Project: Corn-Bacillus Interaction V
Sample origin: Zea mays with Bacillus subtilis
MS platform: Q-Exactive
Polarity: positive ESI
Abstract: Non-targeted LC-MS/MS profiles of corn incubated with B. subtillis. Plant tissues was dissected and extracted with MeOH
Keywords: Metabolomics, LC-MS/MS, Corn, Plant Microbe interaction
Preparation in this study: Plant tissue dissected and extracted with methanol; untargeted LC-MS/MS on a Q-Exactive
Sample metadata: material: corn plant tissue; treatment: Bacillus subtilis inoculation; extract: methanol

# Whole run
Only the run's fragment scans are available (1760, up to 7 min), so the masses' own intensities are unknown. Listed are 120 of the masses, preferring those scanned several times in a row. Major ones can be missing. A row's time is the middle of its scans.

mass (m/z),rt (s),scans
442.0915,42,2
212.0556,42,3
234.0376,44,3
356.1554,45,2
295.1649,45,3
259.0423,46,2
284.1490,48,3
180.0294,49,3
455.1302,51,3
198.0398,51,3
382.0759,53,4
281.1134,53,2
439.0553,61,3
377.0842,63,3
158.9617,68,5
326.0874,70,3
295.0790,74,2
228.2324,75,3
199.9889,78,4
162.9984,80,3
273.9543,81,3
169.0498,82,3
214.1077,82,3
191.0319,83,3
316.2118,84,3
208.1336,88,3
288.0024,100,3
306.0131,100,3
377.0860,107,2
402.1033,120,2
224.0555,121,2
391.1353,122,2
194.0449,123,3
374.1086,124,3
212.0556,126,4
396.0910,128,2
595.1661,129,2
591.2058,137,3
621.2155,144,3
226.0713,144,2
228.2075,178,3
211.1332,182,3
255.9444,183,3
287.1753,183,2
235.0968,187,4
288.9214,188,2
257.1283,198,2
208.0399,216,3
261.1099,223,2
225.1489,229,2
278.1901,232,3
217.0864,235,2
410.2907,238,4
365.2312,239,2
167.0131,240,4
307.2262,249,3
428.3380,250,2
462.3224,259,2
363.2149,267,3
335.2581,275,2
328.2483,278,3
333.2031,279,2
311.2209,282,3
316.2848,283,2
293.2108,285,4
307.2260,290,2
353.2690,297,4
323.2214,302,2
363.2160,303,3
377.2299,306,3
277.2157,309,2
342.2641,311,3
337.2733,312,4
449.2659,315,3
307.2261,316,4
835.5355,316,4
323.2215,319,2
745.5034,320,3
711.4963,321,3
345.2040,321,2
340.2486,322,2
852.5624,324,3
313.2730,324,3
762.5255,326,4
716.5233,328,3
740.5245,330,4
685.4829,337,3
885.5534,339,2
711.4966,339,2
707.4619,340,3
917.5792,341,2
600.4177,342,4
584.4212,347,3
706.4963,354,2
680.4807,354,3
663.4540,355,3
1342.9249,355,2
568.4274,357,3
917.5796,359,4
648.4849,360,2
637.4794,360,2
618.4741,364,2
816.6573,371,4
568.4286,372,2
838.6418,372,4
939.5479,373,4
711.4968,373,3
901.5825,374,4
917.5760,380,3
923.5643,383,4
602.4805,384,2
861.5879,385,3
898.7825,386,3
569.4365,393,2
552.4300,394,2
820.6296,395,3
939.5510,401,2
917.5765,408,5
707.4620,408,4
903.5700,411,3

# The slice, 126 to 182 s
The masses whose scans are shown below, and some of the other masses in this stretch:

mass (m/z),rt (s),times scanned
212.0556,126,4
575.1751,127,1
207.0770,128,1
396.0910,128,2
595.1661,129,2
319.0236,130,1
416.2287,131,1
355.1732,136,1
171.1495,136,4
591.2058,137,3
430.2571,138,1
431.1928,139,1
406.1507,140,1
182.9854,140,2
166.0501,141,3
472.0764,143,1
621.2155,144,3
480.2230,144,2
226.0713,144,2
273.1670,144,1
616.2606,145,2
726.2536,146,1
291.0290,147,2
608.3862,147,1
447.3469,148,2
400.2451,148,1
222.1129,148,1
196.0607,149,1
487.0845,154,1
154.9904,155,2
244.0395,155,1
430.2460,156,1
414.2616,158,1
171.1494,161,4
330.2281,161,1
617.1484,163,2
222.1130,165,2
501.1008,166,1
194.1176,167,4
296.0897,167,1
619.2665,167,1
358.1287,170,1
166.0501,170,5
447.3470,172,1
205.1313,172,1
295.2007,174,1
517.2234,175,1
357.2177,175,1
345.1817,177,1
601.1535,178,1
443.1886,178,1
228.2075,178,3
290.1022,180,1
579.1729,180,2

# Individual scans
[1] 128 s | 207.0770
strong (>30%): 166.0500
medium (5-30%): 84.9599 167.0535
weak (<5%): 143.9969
Best ion formula, uncertain: C10H11N2O3+.
Fragment ions: 166.0500 C8H8NO3+ (loss of C2H3N)

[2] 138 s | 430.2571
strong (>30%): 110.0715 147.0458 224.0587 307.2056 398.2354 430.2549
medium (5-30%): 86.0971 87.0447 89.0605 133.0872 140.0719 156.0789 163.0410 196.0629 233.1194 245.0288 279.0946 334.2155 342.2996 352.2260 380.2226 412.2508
Fragments with one fitting formula: 89.0605 C4H9O2+, 87.0447 C4H7O2+, 86.0971 C5H12N+. Formula: undetermined. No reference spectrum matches.

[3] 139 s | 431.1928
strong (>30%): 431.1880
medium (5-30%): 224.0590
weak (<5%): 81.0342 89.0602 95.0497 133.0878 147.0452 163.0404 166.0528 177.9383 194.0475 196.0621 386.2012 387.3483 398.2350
Fragments with one fitting formula: 95.0497 C6H7O+, 89.0602 C4H9O2+, 81.0342 C5H5O+. Formula: undetermined. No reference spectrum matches.

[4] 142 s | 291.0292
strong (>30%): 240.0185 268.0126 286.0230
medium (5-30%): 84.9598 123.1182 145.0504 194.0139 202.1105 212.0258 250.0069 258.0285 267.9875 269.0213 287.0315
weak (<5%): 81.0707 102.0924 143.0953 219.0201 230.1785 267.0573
Reads as metal adduct ion.

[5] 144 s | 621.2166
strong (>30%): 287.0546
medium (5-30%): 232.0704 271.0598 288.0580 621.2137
[M+Na]+ of C28H38O14; a weak lead is COc1cc(C(O)C(COC2OC(CO)C(O)C(O)C2O)Oc2c(OC)cc(C=CCO)cc2OC)cc(OC)c1O or something close to it.
Fragment ions: 621.2137 precursor; 287.0546 C15H11O6+; 271.0598 C15H11O5+
Structure candidates for C28H38O14 [M+Na]+, most likely first: COc1cc(C(O)C(COC2OC(CO)C(O)C(O)C2O)Oc2c(OC)cc(C=CCO)cc2OC)cc(OC)c1O: 0.17; COc1cc(C(OC2OC(CO)C(O)C(O)C2O)C(CO)Oc2c(OC)cc(C=CCO)cc2OC)cc(OC)c1O: 0.05; COc1cc(C(O)C(COC2C(O)OC(CO)C(O)C2O)Oc2c(OC)cc(C=CCO)cc2OC)cc(OC)c1O: 0.04; other: 0.74

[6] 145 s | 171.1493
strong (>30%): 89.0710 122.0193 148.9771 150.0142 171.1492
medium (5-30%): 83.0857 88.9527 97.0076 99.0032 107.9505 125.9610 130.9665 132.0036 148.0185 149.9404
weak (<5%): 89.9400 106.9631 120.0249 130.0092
Best ion formula, uncertain: C9H19N2O+. This ion alone may not settle the call. Some main peaks are unassigned, so the spectrum may be mixed.

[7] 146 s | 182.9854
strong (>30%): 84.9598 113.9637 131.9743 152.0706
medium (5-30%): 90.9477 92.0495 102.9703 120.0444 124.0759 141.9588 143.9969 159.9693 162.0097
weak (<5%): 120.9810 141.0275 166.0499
Reads as inorganic or metal-containing ion.

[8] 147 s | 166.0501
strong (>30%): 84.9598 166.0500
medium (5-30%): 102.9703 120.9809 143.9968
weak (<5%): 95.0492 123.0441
Probably not a sample metabolite as such: calcium adduct ion, CaC2H12N3O3+.

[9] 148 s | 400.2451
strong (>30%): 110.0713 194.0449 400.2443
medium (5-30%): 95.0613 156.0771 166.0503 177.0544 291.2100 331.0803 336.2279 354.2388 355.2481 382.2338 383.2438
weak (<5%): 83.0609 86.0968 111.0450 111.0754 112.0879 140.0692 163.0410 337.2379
Neutral losses: H2O to 382.2338, CH2O2 to 354.2388, CH2O2 + H2O to 336.2279. Fragments with one fitting formula: 111.0450 C6H7O2+, 95.0613 C5H7N2+, 86.0968 C5H12N+, 83.0609 C4H7N2+. Formula: undetermined. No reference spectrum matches.

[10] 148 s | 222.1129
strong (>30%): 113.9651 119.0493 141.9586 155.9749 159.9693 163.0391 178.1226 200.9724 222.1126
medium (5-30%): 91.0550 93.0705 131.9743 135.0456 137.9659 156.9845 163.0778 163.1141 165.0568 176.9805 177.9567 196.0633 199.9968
Composition C12H16NO3+; not identified further. Some main peaks are unassigned, so the spectrum may be mixed.

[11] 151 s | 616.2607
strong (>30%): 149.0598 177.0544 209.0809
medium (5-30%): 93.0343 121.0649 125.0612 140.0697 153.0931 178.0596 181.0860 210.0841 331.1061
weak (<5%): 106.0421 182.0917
Elutes with scan 5, and the two masses fit one molecule, C28H38O14, as [M+Na]+ there and [M+NH4]+ here. [M+NH4]+ of C28H38O14; a weak lead is COc1cc(C(O)C(COC2OC(CO)C(O)C(O)C2O)Oc2c(OC)cc(C=CCO)cc2OC)cc(OC)c1O or something close to it.
Fragment ions: 209.0809 C11H13O4+; 181.0860 C10H13O3+; 177.0544 C10H9O3+; 149.0598 C9H9O2+; 121.0649 C8H9O+; 93.0343 C6H5O+
Structure candidates for C28H38O14 [M+NH4]+, most likely first: COc1cc(C(O)C(COC2OC(CO)C(O)C(O)C2O)Oc2c(OC)cc(C=CCO)cc2OC)cc(OC)c1O: 0.07; COc1cc(C=CCO)cc(OC)c1OC(CO)C(O)c1cc(OC)c(OC2OC(CO)C(O)C(O)C2O)c(OC)c1: 0.04; COc1cc(C(O)C(COC2C(O)OC(CO)C(O)C2O)Oc2c(OC)cc(C=CCO)cc2OC)cc(OC)c1O: 0.03; other: 0.86

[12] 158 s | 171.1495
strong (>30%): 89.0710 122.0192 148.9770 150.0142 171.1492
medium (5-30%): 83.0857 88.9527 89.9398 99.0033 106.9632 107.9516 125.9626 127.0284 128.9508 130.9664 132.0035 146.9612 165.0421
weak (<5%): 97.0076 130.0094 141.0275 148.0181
Best ion formula, uncertain: C9H19N2O+. The call may need more than this one scan. Some main peaks are unassigned, so the spectrum may be mixed.

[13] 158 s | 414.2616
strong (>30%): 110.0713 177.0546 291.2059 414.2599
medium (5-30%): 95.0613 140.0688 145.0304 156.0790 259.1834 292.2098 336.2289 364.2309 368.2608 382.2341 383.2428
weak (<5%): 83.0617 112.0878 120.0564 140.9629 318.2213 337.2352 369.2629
Neutral losses: CH4O to 382.2341. Fragments with one fitting formula: 95.0613 C5H7N2+. Formula: undetermined. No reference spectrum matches.

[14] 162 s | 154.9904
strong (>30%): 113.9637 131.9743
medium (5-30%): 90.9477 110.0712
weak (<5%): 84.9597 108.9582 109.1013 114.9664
Reads as inorganic or metal-containing ion.

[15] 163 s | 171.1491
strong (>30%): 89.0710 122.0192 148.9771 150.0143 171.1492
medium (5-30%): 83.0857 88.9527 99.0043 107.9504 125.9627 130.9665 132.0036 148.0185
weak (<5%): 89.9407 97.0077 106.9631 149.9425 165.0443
Best ion formula, uncertain: C9H19N2O+. May be an in-source fragment. Some main peaks are unassigned, so the spectrum may be mixed.

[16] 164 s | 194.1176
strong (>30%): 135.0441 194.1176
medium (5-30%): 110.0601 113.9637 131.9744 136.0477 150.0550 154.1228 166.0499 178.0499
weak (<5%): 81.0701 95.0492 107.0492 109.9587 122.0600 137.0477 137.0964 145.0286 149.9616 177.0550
Likely formula C11H15NO2 ([M+H]+, ion C11H16NO2+).
Fragment ions: 194.1176 precursor; 150.0550 C8H8NO2+ (loss of C3H8); 135.0441 C8H7O2+ (loss of C3H9N); 122.0600 C7H8NO+ (loss of C4H8O); 110.0601 C6H8NO+ (loss of C5H8O); 107.0492 C7H7O+ (loss of C4H9NO); 95.0492 C6H7O+ (loss of C5H9NO)

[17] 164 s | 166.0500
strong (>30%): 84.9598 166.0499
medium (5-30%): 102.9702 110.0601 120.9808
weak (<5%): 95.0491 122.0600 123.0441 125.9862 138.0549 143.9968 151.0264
Probably not a sample metabolite as such: calcium adduct ion, CaC2H12N3O3+.

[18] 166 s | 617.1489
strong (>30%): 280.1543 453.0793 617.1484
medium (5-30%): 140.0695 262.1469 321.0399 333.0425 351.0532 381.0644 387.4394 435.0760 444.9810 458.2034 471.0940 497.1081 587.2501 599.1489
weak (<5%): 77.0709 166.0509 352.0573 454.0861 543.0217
Likely formula C27H30O15 ([M+Na]+, ion C27H30NaO15+).

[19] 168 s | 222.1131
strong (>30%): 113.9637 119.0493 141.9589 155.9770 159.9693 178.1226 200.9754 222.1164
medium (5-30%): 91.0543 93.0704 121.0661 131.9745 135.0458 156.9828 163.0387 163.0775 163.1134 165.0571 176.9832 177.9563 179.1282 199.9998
Neutral losses: CO2 to 178.1226, C3H9N to 163.0387, C5H7NO3 to 93.0704. Fragments with one fitting formula: 93.0704 C7H9+, 91.0543 C7H7+. Formula: undetermined. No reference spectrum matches.

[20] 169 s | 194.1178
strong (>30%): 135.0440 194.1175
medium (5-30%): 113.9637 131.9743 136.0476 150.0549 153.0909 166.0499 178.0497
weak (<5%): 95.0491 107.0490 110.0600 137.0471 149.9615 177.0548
Likely formula C11H15NO2 ([M+H]+, ion C11H16NO2+).
Fragment ions: 194.1175 precursor; 153.0909 C9H13O2+ (loss of C2H3N); 150.0549 C8H8NO2+ (loss of C3H8); 135.0440 C8H7O2+ (loss of C3H9N); 110.0600 C6H8NO+ (loss of C5H8O); 107.0490 C7H7O+ (loss of C4H9NO); 95.0491 C6H7O+ (loss of C5H9NO)

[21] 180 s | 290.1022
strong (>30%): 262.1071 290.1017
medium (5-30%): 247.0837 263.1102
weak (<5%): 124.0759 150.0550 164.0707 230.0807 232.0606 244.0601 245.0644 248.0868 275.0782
Likely formula C15H15NO5 ([M+H]+, ion C15H16NO5+).
Fragment ions: 290.1017 precursor; 262.1071 C14H16NO4+ (loss of CO); 247.0837 C13H13NO4+•; 244.0601 C13H10NO4+ (loss of C2H6O); 230.0807 C13H12NO3+ (loss of C2H4O2); 164.0707 C9H10NO2+ (loss of C6H6O3)

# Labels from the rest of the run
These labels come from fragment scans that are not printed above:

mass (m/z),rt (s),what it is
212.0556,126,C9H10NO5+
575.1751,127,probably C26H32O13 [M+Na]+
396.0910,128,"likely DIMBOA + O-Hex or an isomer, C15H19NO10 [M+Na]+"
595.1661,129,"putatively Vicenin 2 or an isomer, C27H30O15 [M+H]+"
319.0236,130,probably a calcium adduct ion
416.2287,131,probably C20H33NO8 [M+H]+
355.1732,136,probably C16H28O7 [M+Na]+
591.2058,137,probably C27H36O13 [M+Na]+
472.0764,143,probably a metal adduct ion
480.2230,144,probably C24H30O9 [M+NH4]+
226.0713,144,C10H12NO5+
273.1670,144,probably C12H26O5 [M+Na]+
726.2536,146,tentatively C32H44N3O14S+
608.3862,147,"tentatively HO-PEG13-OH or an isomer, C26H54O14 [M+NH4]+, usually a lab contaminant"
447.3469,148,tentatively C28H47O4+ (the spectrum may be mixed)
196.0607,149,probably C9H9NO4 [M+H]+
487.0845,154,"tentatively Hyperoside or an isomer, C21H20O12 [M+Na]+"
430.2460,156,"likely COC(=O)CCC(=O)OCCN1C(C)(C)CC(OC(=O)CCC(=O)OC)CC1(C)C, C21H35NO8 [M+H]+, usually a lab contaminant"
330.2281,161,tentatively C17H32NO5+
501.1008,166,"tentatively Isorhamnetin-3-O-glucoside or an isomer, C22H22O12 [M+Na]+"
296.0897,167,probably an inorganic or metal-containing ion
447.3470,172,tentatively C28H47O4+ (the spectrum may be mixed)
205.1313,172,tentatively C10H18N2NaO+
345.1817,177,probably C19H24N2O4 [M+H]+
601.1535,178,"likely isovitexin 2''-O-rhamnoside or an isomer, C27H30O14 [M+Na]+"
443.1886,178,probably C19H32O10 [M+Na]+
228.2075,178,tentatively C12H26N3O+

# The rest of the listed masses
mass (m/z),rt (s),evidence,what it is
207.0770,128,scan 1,tentatively C10H11N2O3+
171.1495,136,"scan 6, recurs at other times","tentatively C9H19N2O+ (the spectrum may be mixed) (perhaps background, or a peak's tail)"
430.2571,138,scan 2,no label
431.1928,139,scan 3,no label
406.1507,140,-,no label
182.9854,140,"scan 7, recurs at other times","probably an inorganic or metal-containing ion (perhaps background, or a peak's tail)"
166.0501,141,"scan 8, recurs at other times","probably a calcium adduct ion (perhaps background, or a peak's tail)"
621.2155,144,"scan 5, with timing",probably [M+Na]+ of the molecule that gives 616.2606 (C28H38O14)
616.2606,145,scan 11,"tentatively COc1cc(C(O)C(COC2OC(CO)C(O)C(O)C2O)Oc2c(OC)cc(C=CCO)cc2OC)cc(OC)c1O or an isomer, C28H38O14 [M+NH4]+"
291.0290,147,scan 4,probably a metal adduct ion
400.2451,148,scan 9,no label
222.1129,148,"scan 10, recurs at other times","probably C12H16NO3+ (the spectrum may be mixed) (perhaps background, or a peak's tail)"
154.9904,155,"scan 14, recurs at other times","probably an inorganic or metal-containing ion (perhaps background, or a peak's tail)"
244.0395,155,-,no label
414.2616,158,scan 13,no label
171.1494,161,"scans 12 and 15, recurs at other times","tentatively C9H19N2O+ (the spectrum may be mixed) (perhaps background, or a peak's tail)"
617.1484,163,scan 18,probably C27H30O15 [M+Na]+
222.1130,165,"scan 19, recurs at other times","no label (perhaps background, or a peak's tail)"
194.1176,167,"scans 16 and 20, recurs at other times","probably C11H15NO2 [M+H]+ (perhaps background, or a peak's tail)"
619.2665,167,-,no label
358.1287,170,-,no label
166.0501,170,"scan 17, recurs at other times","probably a calcium adduct ion (perhaps background, or a peak's tail)"
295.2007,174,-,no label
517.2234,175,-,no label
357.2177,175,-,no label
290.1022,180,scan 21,probably C15H15NO5 [M+H]+
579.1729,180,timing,probably [M+H]+ of the molecule that gives 601.1535 (likely isovitexin 2''-O-rhamnoside or an isomer)

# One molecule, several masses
- At 145 s, 2 masses probably come from one molecule, tentatively COc1cc(C(O)C(COC2OC(CO)C(O)C(O)C2O)Oc2c(OC)cc(C=CCO)cc2OC)cc(OC)c1O or an isomer (C28H38O14): 616.2606 [M+NH4]+ and 621.2155 [M+Na]+.
- At 178 s, 2 masses probably come from one molecule, likely isovitexin 2''-O-rhamnoside or an isomer (C27H30O14): 601.1535 [M+Na]+ and 579.1729 [M+H]+.